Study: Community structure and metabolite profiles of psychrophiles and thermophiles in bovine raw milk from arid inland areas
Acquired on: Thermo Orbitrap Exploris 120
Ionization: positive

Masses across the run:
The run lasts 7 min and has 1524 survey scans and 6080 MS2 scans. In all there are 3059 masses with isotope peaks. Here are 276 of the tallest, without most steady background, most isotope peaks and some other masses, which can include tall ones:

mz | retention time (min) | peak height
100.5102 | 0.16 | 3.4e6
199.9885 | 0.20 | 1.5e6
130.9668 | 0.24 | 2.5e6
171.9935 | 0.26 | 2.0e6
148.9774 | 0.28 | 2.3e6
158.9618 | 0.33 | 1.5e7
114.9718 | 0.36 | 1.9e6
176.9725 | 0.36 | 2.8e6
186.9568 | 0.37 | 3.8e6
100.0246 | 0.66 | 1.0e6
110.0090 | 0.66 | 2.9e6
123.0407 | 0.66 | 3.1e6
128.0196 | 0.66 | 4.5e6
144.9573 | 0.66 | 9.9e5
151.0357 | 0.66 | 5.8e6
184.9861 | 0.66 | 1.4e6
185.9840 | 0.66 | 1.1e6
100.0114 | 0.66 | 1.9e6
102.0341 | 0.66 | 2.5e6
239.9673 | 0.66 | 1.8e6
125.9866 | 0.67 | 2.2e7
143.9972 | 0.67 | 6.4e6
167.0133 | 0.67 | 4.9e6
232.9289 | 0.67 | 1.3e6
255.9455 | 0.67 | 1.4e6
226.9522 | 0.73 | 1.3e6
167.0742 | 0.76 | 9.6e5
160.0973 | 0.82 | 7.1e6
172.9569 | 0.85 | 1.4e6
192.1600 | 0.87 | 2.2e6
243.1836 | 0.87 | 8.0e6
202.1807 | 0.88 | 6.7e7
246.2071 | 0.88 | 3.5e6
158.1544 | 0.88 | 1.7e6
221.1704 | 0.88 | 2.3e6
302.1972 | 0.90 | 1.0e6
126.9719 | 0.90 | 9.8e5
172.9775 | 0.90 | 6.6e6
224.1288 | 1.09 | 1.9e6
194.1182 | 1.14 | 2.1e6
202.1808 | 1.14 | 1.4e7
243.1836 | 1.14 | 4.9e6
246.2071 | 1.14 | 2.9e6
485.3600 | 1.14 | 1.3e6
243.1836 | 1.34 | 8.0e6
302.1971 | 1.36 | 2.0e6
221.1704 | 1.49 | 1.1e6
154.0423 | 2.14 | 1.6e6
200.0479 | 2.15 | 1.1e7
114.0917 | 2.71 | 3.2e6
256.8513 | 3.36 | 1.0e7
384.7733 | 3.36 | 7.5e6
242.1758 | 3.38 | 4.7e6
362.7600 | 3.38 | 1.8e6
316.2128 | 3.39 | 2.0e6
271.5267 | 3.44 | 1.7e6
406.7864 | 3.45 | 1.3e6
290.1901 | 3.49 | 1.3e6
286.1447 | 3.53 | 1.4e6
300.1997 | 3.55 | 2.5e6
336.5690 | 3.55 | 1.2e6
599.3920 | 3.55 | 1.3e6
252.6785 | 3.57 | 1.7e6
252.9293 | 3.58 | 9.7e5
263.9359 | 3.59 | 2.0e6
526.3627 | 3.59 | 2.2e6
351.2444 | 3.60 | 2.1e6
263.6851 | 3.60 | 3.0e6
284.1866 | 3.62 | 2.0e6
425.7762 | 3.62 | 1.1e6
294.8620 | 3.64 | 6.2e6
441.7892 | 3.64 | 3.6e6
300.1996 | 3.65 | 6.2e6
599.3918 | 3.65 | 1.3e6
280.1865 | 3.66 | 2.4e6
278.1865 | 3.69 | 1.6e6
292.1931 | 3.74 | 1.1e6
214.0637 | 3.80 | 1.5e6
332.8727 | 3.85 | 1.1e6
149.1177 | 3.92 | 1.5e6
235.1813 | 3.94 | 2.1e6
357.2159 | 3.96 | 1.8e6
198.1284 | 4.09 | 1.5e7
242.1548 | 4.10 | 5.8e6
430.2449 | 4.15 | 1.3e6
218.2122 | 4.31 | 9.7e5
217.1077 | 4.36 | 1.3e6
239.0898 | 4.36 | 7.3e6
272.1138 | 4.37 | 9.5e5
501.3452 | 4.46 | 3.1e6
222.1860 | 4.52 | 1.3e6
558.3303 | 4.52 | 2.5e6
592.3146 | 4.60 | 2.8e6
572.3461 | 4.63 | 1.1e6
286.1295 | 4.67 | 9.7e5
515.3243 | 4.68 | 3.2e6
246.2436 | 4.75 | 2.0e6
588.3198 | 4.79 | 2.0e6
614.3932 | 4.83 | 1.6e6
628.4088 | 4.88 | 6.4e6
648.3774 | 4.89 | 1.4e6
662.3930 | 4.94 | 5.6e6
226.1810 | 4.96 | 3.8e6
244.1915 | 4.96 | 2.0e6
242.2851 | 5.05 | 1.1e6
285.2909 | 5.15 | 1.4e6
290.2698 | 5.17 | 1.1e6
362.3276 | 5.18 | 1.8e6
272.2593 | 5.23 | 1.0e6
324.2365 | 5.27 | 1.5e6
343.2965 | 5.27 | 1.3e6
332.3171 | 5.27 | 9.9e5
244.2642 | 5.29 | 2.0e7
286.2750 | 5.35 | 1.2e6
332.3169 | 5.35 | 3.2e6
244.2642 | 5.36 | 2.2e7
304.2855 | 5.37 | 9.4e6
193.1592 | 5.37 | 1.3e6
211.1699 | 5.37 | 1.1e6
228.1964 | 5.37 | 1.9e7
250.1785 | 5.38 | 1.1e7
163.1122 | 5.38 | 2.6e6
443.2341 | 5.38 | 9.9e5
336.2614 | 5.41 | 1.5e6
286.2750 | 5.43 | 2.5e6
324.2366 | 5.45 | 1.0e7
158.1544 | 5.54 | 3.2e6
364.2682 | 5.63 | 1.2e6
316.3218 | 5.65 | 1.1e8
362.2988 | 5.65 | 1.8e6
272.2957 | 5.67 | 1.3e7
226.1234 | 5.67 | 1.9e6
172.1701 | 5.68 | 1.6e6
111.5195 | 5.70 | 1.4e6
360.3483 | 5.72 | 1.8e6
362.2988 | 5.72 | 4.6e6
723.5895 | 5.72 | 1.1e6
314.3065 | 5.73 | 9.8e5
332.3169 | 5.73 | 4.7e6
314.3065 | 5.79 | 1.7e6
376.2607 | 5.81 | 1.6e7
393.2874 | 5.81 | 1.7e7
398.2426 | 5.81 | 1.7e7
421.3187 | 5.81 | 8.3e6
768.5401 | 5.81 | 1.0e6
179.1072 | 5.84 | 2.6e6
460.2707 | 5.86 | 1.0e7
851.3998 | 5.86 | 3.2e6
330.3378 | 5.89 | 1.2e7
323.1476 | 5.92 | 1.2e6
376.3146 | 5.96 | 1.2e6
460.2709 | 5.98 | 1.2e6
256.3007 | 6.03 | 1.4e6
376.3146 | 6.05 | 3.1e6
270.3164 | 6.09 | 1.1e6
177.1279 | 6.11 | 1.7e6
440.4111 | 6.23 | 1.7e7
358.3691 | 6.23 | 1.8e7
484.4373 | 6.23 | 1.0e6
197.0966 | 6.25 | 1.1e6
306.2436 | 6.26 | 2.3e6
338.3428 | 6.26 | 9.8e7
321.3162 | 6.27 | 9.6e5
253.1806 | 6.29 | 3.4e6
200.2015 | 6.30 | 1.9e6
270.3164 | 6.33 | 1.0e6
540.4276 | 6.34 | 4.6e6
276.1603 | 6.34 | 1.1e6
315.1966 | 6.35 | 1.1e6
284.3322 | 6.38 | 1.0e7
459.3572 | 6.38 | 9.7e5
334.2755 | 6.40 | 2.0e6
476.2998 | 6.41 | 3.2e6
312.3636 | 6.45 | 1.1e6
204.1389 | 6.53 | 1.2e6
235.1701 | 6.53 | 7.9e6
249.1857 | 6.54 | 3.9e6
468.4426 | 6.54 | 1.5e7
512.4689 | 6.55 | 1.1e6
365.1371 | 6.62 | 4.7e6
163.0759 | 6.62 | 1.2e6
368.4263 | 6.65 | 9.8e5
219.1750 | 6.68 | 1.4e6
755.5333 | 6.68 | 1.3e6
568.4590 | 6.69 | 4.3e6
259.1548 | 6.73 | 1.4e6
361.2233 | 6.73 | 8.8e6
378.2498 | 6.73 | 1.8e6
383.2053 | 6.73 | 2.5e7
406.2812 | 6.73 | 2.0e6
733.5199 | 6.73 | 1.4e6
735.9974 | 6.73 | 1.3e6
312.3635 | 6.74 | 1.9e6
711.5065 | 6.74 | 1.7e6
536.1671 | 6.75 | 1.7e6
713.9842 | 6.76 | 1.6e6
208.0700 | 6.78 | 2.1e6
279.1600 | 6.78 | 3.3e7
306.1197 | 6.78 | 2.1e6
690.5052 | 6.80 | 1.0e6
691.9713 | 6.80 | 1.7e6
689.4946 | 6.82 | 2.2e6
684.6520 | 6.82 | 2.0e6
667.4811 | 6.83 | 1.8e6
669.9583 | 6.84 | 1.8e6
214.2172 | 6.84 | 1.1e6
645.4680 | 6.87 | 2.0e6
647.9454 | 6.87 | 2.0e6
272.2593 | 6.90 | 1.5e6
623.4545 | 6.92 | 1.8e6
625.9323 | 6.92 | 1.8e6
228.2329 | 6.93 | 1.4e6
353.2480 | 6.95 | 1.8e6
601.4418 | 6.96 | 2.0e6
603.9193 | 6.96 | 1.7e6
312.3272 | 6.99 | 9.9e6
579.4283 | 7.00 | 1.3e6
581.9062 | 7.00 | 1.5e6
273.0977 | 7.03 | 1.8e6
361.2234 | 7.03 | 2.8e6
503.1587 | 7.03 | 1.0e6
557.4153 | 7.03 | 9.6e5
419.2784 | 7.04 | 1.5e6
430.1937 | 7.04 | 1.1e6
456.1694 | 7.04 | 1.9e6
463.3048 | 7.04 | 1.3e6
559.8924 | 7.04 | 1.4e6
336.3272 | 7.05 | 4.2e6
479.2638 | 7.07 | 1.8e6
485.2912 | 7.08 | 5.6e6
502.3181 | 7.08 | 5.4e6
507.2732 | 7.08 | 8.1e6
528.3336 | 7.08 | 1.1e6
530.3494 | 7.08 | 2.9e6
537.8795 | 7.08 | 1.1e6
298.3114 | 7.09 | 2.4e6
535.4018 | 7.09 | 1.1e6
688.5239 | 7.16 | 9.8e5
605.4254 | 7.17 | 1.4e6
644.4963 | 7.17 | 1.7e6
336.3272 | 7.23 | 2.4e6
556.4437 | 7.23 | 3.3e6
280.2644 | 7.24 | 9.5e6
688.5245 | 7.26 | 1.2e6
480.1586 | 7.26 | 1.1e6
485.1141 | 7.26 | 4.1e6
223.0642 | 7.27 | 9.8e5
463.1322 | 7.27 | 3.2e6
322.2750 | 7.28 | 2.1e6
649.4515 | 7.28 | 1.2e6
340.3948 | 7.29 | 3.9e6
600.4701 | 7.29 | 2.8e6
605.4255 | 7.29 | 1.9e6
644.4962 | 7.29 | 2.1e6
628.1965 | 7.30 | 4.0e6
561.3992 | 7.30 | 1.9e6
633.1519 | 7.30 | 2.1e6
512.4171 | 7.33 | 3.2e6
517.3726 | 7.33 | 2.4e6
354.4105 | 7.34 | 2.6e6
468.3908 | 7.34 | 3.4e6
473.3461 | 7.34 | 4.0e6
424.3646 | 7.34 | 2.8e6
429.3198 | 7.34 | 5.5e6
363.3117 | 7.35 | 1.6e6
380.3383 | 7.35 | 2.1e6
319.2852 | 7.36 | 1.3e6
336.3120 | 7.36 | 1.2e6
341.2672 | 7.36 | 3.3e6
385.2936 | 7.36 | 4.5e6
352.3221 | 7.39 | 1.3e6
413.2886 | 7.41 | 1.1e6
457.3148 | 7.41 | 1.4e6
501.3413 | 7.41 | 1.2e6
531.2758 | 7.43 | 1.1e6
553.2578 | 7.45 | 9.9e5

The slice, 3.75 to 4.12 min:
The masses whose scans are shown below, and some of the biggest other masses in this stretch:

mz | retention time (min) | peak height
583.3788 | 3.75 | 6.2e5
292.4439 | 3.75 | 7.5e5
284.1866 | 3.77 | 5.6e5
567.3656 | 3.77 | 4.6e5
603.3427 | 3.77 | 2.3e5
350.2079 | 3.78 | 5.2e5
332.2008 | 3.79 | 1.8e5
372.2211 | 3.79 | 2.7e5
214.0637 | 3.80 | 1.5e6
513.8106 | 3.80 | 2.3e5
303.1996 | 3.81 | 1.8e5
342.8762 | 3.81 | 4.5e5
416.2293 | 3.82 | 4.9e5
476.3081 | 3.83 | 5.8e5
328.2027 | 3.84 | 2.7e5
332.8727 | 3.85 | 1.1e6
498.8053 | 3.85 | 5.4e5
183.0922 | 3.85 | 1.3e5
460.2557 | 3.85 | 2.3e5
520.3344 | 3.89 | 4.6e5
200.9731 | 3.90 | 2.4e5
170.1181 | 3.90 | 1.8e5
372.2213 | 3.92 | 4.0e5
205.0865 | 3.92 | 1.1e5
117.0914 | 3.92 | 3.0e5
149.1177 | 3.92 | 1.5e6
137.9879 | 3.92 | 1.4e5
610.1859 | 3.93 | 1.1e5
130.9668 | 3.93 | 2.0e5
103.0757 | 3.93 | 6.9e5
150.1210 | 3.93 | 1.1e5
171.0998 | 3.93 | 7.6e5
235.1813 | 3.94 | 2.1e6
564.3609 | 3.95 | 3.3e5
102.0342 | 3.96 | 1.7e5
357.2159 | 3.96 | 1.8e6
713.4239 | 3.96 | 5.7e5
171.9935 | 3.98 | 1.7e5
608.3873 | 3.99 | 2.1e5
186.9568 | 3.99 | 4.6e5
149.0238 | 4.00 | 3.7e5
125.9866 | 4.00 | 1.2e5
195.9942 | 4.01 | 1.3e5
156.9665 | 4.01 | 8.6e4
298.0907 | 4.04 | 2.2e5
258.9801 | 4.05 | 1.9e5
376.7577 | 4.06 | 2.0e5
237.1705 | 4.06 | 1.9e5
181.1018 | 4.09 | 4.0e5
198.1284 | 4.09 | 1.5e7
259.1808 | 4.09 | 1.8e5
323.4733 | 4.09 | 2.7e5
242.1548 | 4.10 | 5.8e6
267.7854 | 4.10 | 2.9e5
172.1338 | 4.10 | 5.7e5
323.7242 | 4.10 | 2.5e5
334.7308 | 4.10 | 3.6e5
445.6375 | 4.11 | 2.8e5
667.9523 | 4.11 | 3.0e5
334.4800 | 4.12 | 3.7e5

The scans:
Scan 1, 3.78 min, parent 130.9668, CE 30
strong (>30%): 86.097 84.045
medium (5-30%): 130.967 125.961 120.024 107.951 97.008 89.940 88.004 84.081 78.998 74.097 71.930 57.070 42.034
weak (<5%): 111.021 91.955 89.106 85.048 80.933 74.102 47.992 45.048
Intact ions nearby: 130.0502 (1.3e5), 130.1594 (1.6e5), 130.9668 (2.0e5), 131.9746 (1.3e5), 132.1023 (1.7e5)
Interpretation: Not annotated.

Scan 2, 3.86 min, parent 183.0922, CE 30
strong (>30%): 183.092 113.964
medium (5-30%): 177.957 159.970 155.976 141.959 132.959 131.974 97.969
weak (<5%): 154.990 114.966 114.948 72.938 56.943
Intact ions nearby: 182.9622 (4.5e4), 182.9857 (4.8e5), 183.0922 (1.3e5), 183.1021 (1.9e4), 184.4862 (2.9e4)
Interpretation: Best ion formula, uncertain: C12H11N2+. The call may need more than this one scan. Much of the strong signal is not assigned to this ion. The spectrum may be mixed.

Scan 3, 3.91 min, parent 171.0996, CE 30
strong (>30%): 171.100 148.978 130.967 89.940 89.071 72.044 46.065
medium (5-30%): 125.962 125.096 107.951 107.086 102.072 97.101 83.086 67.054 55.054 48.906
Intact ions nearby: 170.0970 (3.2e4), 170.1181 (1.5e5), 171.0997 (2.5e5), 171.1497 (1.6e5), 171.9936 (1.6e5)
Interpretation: The ion is C7H16NaO3+. Another ion of the same compound would help confirm this. Much of the strong signal is not assigned to this ion.

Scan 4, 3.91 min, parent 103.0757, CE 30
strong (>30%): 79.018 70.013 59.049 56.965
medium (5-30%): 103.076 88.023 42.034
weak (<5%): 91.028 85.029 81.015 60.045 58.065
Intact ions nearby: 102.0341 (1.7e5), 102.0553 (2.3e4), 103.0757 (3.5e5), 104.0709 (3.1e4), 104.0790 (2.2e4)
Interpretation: Best ion formula, uncertain: C5H11O2+. May be an in-source fragment. Much of the strong signal is not assigned to this ion.

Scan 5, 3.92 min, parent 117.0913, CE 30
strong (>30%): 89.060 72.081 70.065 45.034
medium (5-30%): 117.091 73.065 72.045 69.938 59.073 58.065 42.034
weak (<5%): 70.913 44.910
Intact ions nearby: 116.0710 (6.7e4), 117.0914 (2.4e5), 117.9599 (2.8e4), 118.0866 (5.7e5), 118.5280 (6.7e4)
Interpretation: Mass differences fit C2H4 to 89.060. Small ions: 89.060 C4H9O2+, 73.065 C4H9O+, 72.081 C4H10N+, 72.045 C3H6NO+, 70.065 C4H8N+, 58.065 C3H8N+, 45.034 C2H5O+, 42.034 C2H4N+. Often a marker: 89.060 (polyethylene glycol unit), 70.065 (proline immonium); isomers are possible.

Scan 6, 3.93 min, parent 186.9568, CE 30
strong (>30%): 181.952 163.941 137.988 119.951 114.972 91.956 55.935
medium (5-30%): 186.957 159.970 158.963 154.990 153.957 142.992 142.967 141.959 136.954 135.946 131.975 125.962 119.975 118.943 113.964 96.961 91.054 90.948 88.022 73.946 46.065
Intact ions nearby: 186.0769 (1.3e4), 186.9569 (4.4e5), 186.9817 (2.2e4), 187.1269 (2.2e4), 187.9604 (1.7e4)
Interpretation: Likely inorganic or metal-containing ion.

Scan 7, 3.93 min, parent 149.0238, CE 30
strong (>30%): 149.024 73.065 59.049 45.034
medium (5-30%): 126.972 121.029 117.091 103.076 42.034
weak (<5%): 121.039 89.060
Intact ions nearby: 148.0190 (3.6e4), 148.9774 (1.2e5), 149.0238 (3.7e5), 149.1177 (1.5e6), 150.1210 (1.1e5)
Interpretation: The ion is C8H5O3+. This scan alone may not settle the call. Much of the strong signal is not assigned to this ion. The spectrum may be mixed.

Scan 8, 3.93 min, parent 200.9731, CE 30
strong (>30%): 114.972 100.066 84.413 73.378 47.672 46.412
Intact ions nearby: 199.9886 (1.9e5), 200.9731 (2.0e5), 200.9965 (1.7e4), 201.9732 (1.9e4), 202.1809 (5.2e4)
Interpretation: Likely inorganic or metal-containing ion. This scan alone may not settle the call.

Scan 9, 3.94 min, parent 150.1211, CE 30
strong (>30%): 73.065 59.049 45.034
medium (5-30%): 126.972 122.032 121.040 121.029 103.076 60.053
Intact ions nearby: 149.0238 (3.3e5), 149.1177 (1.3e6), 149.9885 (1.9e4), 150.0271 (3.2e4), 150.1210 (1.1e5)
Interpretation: Ion C7H17O3+, likely [M+H]+ of C7H16O3; structure open. Class: Organooxygen compounds. What was isolated is the M+1 isotope of that ion. The spectrum may be mixed.

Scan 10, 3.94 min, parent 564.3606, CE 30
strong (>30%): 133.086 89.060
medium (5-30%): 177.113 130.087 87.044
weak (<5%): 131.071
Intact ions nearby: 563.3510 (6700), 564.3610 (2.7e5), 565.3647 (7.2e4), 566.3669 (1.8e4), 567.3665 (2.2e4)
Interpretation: The ion is C24H54NO13+. Class: Organooxygen compounds.
Assigned peaks: 177.113: C8H17O4+; 133.086: C6H13O3+; 89.060: C4H9O2+; 87.044: C4H7O2+

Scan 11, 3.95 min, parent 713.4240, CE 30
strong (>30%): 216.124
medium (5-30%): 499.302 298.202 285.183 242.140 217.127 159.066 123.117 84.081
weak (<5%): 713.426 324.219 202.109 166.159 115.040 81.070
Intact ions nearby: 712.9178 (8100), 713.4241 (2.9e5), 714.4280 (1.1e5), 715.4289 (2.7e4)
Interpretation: Best ion formula, uncertain: C36H61N2O12+.
Assigned peaks: 713.426: C36H61N2O12+ precursor; 499.302: C25H43N2O8+; 298.202: C16H28NO4+; 242.140: C12H20NO4+; 216.124: C10H18NO4+; 202.109: C9H16NO4+; 166.159: C11H20N+; 159.066: C7H11O4+; 123.117: C9H15+; 115.040: C5H7O3+; 84.081: C5H10N+; 81.070: C6H9+

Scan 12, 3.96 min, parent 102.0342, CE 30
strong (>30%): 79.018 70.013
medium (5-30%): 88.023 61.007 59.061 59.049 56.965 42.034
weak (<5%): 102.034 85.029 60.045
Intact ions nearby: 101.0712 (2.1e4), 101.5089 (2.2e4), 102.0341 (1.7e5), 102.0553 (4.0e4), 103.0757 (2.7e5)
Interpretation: No annotation.

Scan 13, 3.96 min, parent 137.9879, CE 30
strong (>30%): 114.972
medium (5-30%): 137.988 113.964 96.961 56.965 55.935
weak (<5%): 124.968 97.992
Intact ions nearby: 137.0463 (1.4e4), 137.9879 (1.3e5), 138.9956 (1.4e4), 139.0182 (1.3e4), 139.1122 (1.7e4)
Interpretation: Likely inorganic or metal-containing ion.

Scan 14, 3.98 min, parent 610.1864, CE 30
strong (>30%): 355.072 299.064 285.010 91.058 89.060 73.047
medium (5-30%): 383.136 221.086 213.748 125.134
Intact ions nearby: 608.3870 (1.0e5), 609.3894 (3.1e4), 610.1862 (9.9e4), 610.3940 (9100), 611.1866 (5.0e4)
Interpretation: Likely siloxane background ion. This scan alone may not settle the call.

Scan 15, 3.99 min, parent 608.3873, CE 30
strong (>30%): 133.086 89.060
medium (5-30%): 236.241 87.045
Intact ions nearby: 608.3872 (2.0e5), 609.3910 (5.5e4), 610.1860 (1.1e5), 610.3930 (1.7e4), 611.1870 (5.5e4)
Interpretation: Best structure, with high confidence: HO-PEG13-OH, OCCOCCOCCOCCOCCOCCOCCOCCOCCOCCOCCOCCOCCO (C26H54O14, [M+NH4]+). Class: Organooxygen compounds.
Chance of each structure for C26H54O14 [M+NH4]+: HO-PEG13-OH, OCCOCCOCCOCCOCCOCCOCCOCCOCCOCCOCCOCCOCCO (96%); none of these (4%)
Assigned peaks: 133.086: C6H13O3+; 89.060: C4H9O2+; 87.045: C4H7O2+

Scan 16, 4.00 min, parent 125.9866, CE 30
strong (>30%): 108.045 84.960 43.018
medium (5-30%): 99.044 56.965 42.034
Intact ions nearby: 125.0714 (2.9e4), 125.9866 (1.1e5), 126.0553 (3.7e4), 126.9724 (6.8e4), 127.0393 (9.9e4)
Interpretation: Likely inorganic or metal-containing ion.

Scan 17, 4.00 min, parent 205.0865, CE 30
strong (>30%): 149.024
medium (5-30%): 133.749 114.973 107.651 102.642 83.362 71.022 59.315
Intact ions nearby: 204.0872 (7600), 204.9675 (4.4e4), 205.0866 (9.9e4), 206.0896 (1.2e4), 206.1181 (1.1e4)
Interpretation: The ion is C12H13O3+. Much of the strong signal is not assigned to this ion.

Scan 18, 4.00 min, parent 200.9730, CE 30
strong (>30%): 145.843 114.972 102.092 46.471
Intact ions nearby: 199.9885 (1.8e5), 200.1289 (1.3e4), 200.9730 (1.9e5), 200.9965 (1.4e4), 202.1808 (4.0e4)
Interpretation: Likely inorganic or metal-containing ion. This scan alone may not settle the call.

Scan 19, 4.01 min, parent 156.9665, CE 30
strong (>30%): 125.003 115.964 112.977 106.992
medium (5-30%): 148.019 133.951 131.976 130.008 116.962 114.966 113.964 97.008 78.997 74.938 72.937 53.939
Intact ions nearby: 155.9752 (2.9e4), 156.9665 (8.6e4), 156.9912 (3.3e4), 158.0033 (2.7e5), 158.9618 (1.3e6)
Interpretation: Likely inorganic or metal-containing ion.

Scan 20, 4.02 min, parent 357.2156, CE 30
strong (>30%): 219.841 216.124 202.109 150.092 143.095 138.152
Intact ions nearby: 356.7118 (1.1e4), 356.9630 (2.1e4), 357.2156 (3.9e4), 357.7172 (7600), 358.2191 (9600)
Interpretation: Likely multiply charged ion. Another ion of the same compound would help confirm this. The spectrum may be mixed.

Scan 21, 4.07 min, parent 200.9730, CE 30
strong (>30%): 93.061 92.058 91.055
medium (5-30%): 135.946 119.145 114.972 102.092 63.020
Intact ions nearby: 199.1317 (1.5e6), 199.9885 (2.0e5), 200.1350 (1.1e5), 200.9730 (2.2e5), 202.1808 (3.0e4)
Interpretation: Mass differences fit C3H2O3 to 114.972.

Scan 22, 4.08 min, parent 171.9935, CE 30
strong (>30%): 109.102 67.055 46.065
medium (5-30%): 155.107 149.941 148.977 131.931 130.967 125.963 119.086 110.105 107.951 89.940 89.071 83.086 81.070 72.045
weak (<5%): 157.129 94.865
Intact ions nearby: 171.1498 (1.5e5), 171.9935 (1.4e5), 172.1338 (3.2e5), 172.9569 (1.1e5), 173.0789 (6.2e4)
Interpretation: Likely inorganic or metal-containing ion. This scan alone may not settle the call. The spectrum may be mixed.

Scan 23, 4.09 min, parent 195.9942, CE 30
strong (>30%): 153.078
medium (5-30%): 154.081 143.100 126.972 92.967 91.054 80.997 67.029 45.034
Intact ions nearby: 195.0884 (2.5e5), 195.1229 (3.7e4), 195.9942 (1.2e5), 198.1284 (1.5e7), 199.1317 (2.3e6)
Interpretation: Not annotated.

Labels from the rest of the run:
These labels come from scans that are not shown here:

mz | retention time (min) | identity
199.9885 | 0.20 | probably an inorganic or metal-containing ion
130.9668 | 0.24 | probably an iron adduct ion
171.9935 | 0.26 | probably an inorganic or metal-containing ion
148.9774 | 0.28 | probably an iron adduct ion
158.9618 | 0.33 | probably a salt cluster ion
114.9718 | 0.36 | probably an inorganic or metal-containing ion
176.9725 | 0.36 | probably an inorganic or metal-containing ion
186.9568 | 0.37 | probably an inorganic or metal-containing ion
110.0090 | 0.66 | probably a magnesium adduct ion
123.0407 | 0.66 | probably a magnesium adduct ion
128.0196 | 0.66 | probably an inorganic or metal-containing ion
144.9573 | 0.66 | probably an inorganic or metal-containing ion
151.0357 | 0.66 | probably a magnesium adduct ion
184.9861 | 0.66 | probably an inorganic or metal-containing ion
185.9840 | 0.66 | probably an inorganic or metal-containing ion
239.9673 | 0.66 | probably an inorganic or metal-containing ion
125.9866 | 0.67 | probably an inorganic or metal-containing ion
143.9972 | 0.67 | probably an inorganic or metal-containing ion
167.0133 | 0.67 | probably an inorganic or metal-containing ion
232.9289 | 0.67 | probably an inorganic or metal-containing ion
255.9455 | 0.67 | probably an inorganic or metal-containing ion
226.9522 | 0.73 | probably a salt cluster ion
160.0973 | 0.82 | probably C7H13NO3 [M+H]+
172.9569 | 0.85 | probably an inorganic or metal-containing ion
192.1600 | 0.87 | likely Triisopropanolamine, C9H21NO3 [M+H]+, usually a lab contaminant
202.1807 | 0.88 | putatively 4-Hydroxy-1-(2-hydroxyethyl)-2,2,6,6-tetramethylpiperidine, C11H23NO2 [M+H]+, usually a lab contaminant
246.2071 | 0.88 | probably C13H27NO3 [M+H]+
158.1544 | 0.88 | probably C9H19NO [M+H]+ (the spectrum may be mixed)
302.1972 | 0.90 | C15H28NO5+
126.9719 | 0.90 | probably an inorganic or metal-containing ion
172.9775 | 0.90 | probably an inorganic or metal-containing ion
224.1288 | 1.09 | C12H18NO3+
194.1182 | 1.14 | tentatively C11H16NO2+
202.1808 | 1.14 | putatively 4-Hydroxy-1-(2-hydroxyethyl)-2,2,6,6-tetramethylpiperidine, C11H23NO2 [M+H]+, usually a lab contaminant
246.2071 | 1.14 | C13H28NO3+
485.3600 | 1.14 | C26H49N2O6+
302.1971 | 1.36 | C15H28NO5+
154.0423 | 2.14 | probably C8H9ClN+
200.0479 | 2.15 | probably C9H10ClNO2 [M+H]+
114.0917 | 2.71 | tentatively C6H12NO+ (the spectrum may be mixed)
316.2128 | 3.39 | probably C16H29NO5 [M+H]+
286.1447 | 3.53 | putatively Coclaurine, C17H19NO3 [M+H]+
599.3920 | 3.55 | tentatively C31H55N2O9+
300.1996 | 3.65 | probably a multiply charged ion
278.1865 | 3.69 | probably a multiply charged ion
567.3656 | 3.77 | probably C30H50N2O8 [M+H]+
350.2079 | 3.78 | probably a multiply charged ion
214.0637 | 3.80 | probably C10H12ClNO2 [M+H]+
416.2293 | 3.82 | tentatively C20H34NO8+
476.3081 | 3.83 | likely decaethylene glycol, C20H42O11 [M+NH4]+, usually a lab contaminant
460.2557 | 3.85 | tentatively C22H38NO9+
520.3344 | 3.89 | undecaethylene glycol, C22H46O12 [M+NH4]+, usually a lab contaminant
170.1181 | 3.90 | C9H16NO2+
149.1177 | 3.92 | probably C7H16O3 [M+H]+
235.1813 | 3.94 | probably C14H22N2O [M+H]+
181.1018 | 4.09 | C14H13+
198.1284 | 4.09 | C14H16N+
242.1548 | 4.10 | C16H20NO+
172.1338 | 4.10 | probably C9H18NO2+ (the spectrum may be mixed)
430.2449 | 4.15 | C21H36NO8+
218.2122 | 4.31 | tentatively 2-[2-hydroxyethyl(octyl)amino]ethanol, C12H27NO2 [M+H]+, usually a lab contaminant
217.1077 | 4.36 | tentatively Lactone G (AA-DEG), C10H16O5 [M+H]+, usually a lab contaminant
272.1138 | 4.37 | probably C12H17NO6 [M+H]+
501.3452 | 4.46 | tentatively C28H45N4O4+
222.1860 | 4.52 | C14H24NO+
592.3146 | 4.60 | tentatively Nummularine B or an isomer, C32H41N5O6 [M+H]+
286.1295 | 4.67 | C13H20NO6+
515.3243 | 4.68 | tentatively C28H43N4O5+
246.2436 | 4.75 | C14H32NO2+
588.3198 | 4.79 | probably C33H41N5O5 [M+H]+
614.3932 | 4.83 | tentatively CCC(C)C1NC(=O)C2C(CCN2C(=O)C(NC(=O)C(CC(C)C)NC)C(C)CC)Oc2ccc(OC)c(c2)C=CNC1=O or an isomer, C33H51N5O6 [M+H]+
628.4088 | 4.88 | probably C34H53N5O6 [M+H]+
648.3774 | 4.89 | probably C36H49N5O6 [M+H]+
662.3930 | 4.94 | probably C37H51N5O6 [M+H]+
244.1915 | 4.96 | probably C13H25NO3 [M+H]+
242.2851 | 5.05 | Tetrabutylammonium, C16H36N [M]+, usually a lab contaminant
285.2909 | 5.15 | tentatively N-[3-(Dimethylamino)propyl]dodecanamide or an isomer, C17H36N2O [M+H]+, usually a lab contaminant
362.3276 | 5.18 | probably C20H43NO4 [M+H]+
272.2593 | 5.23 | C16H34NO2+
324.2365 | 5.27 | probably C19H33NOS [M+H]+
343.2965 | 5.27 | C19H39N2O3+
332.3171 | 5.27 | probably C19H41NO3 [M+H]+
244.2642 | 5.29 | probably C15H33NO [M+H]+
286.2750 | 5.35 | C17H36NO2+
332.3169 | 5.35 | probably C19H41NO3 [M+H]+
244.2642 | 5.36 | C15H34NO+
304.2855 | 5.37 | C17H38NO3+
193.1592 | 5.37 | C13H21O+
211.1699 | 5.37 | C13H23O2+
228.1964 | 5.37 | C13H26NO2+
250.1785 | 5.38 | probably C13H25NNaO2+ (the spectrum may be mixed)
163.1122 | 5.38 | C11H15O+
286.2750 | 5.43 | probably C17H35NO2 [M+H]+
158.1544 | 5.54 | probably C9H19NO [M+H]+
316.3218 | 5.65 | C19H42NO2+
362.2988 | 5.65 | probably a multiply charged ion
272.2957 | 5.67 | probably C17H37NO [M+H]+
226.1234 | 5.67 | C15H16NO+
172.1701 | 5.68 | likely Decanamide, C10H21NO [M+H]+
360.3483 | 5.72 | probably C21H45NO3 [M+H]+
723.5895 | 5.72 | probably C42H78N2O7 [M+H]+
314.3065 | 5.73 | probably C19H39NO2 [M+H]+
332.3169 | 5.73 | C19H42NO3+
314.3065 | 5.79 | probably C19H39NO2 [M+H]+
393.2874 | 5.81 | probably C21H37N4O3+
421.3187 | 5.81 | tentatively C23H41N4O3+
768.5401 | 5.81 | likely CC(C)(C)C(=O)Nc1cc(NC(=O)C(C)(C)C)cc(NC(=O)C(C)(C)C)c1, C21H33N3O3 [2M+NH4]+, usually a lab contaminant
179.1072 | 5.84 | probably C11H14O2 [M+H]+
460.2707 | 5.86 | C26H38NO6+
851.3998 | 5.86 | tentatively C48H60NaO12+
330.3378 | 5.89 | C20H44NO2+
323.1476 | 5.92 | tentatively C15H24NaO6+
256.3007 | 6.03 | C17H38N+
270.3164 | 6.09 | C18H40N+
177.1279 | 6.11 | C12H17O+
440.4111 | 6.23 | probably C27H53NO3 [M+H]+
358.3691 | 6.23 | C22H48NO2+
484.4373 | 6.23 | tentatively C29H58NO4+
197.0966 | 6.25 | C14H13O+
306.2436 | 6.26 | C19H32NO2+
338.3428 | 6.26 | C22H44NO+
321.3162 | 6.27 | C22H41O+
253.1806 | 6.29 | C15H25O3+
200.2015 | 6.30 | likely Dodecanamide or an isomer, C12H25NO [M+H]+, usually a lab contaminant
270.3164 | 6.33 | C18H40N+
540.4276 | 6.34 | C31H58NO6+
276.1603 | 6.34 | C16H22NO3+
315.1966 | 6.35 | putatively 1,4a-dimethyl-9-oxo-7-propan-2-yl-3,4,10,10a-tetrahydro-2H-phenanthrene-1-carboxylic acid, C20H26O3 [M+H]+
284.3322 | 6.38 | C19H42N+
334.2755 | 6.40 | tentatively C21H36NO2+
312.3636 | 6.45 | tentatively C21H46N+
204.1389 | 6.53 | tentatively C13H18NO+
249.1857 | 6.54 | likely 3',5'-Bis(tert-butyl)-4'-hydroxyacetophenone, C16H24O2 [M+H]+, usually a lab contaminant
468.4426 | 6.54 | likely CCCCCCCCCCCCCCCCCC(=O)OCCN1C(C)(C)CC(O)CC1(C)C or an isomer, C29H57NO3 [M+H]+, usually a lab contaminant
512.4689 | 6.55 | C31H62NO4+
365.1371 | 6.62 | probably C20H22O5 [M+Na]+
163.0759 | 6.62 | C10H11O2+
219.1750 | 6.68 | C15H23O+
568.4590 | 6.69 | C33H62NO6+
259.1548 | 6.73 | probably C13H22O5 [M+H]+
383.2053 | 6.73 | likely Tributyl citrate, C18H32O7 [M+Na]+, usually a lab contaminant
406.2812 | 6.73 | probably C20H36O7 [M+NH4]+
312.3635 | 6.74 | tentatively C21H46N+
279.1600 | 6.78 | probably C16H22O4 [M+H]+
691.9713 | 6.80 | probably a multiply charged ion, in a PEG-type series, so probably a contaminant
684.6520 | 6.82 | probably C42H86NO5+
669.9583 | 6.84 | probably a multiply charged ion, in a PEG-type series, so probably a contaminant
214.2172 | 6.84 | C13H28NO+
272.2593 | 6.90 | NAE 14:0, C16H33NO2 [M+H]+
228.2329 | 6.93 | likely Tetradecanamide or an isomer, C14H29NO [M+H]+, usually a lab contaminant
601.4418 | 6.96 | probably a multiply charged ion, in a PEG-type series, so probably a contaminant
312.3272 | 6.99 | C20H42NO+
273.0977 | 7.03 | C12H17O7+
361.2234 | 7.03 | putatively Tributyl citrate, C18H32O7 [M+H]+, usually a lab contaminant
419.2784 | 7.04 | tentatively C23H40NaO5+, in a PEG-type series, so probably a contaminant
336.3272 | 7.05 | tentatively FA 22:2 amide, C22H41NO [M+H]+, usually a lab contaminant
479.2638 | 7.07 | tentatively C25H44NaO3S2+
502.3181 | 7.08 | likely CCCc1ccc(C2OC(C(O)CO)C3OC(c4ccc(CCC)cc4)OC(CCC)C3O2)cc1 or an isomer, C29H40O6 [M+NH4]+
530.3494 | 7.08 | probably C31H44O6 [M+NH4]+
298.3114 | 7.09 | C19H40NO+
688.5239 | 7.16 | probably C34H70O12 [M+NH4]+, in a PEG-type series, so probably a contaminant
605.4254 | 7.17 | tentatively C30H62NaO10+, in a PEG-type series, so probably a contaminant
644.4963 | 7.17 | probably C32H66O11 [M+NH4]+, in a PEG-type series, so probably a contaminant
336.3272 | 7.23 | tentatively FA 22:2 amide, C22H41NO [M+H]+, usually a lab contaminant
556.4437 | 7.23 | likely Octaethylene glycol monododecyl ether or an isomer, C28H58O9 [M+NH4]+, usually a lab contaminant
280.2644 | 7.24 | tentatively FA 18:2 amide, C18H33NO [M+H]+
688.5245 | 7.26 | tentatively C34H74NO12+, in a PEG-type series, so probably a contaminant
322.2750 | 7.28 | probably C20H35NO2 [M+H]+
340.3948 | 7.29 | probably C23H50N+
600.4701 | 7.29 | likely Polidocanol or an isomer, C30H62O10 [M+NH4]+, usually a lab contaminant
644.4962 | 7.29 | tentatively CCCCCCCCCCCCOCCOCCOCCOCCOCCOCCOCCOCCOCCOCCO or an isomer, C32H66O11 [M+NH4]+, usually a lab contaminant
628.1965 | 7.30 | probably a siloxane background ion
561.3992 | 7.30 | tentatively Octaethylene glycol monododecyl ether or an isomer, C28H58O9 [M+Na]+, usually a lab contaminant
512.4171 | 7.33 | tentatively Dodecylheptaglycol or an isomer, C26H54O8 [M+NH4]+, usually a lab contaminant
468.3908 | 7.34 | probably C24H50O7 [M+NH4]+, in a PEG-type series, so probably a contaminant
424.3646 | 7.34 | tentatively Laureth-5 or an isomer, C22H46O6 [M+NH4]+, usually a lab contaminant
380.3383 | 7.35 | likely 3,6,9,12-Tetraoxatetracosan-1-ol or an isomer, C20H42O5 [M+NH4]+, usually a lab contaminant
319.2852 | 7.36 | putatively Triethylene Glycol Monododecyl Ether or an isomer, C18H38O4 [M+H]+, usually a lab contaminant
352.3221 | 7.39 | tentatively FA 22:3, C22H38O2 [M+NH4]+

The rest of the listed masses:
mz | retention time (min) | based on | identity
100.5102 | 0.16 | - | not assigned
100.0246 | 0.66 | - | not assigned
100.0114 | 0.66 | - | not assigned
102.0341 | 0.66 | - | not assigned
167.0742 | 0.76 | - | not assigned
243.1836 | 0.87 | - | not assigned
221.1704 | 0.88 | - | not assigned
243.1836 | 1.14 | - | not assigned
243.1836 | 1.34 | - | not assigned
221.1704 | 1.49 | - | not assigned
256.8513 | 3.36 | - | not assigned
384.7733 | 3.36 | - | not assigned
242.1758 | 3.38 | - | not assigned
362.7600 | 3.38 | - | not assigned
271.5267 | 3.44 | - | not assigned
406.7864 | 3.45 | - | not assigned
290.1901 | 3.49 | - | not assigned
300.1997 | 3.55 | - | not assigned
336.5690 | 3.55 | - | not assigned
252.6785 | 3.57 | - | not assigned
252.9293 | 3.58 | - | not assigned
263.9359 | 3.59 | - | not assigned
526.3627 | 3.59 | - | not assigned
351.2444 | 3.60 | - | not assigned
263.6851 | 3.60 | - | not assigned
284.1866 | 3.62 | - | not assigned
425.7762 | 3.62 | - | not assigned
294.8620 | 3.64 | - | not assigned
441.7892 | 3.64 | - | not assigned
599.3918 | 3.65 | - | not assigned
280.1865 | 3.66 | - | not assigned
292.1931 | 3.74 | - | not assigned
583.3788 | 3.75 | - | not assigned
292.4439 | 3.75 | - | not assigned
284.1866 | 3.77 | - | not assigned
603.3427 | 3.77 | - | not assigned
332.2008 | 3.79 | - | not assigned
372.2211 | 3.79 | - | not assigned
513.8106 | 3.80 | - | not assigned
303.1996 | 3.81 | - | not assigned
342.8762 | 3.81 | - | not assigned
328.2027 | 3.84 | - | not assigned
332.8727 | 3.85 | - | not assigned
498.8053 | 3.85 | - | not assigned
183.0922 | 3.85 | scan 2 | tentatively C12H11N2+ (the spectrum may be mixed)
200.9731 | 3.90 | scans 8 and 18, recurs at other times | probably an inorganic or metal-containing ion (perhaps background, or a peak's tail)
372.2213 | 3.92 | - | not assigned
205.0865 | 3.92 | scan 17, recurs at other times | probably C12H13O3+ (the spectrum may be mixed) (perhaps background, or a peak's tail)
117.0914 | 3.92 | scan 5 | not assigned
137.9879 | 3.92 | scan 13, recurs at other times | probably an inorganic or metal-containing ion (perhaps background, or a peak's tail)
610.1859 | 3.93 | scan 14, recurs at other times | probably a siloxane background ion (perhaps background, or a peak's tail)
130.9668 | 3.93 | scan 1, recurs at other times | not assigned (perhaps background, or a peak's tail)
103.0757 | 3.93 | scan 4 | tentatively C5H11O2+ (the spectrum may be mixed)
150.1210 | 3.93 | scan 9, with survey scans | probably an isotope peak of 149.1177
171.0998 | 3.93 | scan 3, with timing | probably [M+Na]+ of the molecule that gives 149.1177 (C7H16O3)
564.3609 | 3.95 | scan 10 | C24H54NO13+, in a PEG-type series, so probably a contaminant
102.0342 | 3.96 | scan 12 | not assigned
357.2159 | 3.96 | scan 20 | probably a multiply charged ion
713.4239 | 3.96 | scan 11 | tentatively C36H61N2O12+
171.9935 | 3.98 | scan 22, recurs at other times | probably an inorganic or metal-containing ion (perhaps background, or a peak's tail)
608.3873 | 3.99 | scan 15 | HO-PEG13-OH, C26H54O14 [M+NH4]+, usually a lab contaminant
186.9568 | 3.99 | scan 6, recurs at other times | probably an inorganic or metal-containing ion (perhaps background, or a peak's tail)
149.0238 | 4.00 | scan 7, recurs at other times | probably C8H5O3+ (the spectrum may be mixed) (perhaps background, or a peak's tail)
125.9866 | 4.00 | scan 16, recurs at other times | probably an inorganic or metal-containing ion (perhaps background, or a peak's tail)
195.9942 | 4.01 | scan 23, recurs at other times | not assigned (perhaps background, or a peak's tail)
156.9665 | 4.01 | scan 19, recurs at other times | probably an inorganic or metal-containing ion (perhaps background, or a peak's tail)
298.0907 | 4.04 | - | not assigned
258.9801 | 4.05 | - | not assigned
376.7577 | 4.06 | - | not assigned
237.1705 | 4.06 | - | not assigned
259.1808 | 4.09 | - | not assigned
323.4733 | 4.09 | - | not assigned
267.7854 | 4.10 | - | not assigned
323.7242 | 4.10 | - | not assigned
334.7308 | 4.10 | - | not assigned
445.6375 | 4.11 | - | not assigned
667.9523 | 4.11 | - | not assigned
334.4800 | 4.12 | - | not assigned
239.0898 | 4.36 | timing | probably [M+Na]+ of the molecule that gives 217.1077 (tentatively Lactone G (AA-DEG)), usually a lab contaminant
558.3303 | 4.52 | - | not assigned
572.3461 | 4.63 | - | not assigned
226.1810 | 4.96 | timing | probably [M+H-H2O]+ of the molecule that gives 244.1915 (C13H25NO3)
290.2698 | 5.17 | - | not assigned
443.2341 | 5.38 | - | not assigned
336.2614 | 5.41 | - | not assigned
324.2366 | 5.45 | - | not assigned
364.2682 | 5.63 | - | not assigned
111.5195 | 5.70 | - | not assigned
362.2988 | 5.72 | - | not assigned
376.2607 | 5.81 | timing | probably [M+H]+ of the molecule that gives 768.5401 (C21H33N3O3), usually a lab contaminant
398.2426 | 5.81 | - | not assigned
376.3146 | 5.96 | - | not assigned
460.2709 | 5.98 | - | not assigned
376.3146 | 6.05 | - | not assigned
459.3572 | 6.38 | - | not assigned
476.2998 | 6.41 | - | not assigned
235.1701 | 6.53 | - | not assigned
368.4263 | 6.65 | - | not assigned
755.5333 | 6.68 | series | likely a PEG-type polymer or detergent, in a series 44.026 Da apart in neutral mass
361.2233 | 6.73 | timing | probably [M+H]+ of the molecule that gives 383.2053 (likely Tributyl citrate), usually a lab contaminant
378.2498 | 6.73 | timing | probably [M+NH4]+ of the molecule that gives 383.2053 (likely Tributyl citrate), usually a lab contaminant
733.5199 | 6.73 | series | likely a PEG-type polymer or detergent, in a series 44.026 Da apart in neutral mass
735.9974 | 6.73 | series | likely a PEG-type polymer or detergent, in a series 44.026 Da apart in neutral mass
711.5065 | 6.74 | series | likely a PEG-type polymer or detergent, in a series 44.026 Da apart in neutral mass
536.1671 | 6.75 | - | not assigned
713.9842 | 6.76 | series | likely a PEG-type polymer or detergent, in a series 44.026 Da apart in neutral mass
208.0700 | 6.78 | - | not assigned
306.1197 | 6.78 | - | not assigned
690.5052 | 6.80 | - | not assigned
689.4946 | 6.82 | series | likely a PEG-type polymer or detergent, in a series 44.026 Da apart in neutral mass
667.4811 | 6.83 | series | likely a PEG-type polymer or detergent, in a series 44.026 Da apart in neutral mass
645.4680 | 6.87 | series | likely a PEG-type polymer or detergent, in a series 44.026 Da apart in neutral mass
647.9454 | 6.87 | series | likely a PEG-type polymer or detergent, in a series 44.026 Da apart in neutral mass
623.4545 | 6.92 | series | likely a PEG-type polymer or detergent, in a series 44.026 Da apart in neutral mass
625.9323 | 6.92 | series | likely a PEG-type polymer or detergent, in a series 44.026 Da apart in neutral mass
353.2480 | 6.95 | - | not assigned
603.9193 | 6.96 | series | likely a PEG-type polymer or detergent, in a series 44.026 Da apart in neutral mass
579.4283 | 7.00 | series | likely a PEG-type polymer or detergent, in a series 44.026 Da apart in neutral mass
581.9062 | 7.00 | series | likely a PEG-type polymer or detergent, in a series 44.026 Da apart in neutral mass
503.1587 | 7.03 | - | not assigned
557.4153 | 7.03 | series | likely a PEG-type polymer or detergent, in a series 44.026 Da apart in neutral mass
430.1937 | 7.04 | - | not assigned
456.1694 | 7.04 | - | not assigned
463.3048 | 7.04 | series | likely a PEG-type polymer or detergent, in a series 44.026 Da apart in neutral mass
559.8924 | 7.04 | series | likely a PEG-type polymer or detergent, in a series 44.026 Da apart in neutral mass
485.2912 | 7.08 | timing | probably [M+H]+ of the molecule that gives 502.3181 (C29H40O6)
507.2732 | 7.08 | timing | probably [M+Na]+ of the molecule that gives 502.3181 (C29H40O6)
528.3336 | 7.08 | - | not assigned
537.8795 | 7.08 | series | likely a PEG-type polymer or detergent, in a series 44.026 Da apart in neutral mass
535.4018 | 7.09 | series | likely a PEG-type polymer or detergent, in a series 44.026 Da apart in neutral mass
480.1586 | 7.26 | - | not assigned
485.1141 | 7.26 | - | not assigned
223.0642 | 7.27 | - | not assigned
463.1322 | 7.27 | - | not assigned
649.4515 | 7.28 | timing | probably [M+Na]+ of the molecule that gives 644.4962 (tentatively CCCCCCCCCCCCOCCOCCOCCOCCOCCOCCOCCOCCOCCOCCO or an isomer), usually a lab contaminant
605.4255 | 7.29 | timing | probably [M+Na]+ of the molecule that gives 600.4701 (likely Polidocanol or an isomer), usually a lab contaminant
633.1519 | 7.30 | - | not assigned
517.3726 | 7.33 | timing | probably [M+Na]+ of the molecule that gives 512.4171 (tentatively Dodecylheptaglycol or an isomer), usually a lab contaminant
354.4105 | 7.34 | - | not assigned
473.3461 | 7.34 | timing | probably [M+Na]+ of the molecule that gives 468.3908 (C24H50O7), in a PEG-type series, so probably a contaminant
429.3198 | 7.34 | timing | probably [M+Na]+ of the molecule that gives 424.3646 (tentatively Laureth-5 or an isomer), usually a lab contaminant
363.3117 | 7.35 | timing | probably [M+H]+ of the molecule that gives 380.3383 (likely 3,6,9,12-Tetraoxatetracosan-1-ol or an isomer), usually a lab contaminant
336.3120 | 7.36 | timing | probably [M+NH4]+ of the molecule that gives 319.2852 (putatively Triethylene Glycol Monododecyl Ether or an isomer), usually a lab contaminant
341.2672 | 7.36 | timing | probably [M+Na]+ of the molecule that gives 319.2852 (putatively Triethylene Glycol Monododecyl Ether or an isomer), usually a lab contaminant
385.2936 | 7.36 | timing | probably [M+Na]+ of the molecule that gives 380.3383 (likely 3,6,9,12-Tetraoxatetracosan-1-ol or an isomer), usually a lab contaminant
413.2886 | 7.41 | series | likely a PEG-type polymer or detergent, in a series 44.026 Da apart in neutral mass
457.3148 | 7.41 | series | likely a PEG-type polymer or detergent, in a series 44.026 Da apart in neutral mass
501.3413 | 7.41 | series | likely a PEG-type polymer or detergent, in a series 44.026 Da apart in neutral mass
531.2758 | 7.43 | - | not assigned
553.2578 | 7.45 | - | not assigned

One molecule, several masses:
- At 3.92 min, 2 masses probably come from one molecule, C7H16O3: 149.1177 [M+H]+ and 171.0998 [M+Na]+.
- At 4.36 min, 2 masses probably come from one molecule, tentatively Lactone G (AA-DEG) (C10H16O5), usually a lab contaminant: 217.1077 [M+H]+ and 239.0898 [M+Na]+.
- At 4.96 min, 2 masses probably come from one molecule, C13H25NO3: 244.1915 [M+H]+ and 226.1810 [M+H-H2O]+.
- At 5.81 min, 2 masses probably come from one molecule, likely CC(C)(C)C(=O)Nc1cc(NC(=O)C(C)(C)C)cc(NC(=O)C(C)(C)C)c1 (C21H33N3O3), usually a lab contaminant: 768.5401 [2M+NH4]+ and 376.2607 [M+H]+.
- At 6.73 min, 3 masses probably come from one molecule, likely Tributyl citrate (C18H32O7), usually a lab contaminant: 383.2053 [M+Na]+, 361.2233 [M+H]+ and 378.2498 [M+NH4]+.
- At 7.08 min, 3 masses probably come from one molecule, likely CCCc1ccc(C2OC(C(O)CO)C3OC(c4ccc(CCC)cc4)OC(CCC)C3O2)cc1 or an isomer (C29H40O6): 502.3181 [M+NH4]+, 485.2912 [M+H]+ and 507.2732 [M+Na]+.
- At 7.29 min, 2 masses probably come from one molecule, likely Polidocanol or an isomer (C30H62O10), usually a lab contaminant: 600.4701 [M+NH4]+ and 605.4255 [M+Na]+.
- At 7.29 min, 2 masses probably come from one molecule, tentatively CCCCCCCCCCCCOCCOCCOCCOCCOCCOCCOCCOCCOCCOCCO or an isomer (C32H66O11), usually a lab contaminant: 644.4962 [M+NH4]+ and 649.4515 [M+Na]+.
- At 7.33 min, 2 masses probably come from one molecule, tentatively Dodecylheptaglycol or an isomer (C26H54O8), usually a lab contaminant: 512.4171 [M+NH4]+ and 517.3726 [M+Na]+.
- At 7.34 min, 2 masses probably come from one molecule, C24H50O7, in a PEG-type series, so probably a contaminant: 468.3908 [M+NH4]+ and 473.3461 [M+Na]+.
- At 7.34 min, 2 masses probably come from one molecule, tentatively Laureth-5 or an isomer (C22H46O6), usually a lab contaminant: 424.3646 [M+NH4]+ and 429.3198 [M+Na]+.
- At 7.35 min, 3 masses probably come from one molecule, likely 3,6,9,12-Tetraoxatetracosan-1-ol or an isomer (C20H42O5), usually a lab contaminant: 380.3383 [M+NH4]+, 363.3117 [M+H]+ and 385.2936 [M+Na]+.
- At 7.36 min, 3 masses probably come from one molecule, putatively Triethylene Glycol Monododecyl Ether or an isomer (C18H38O4), usually a lab contaminant: 319.2852 [M+H]+, 341.2672 [M+Na]+ and 336.3120 [M+NH4]+.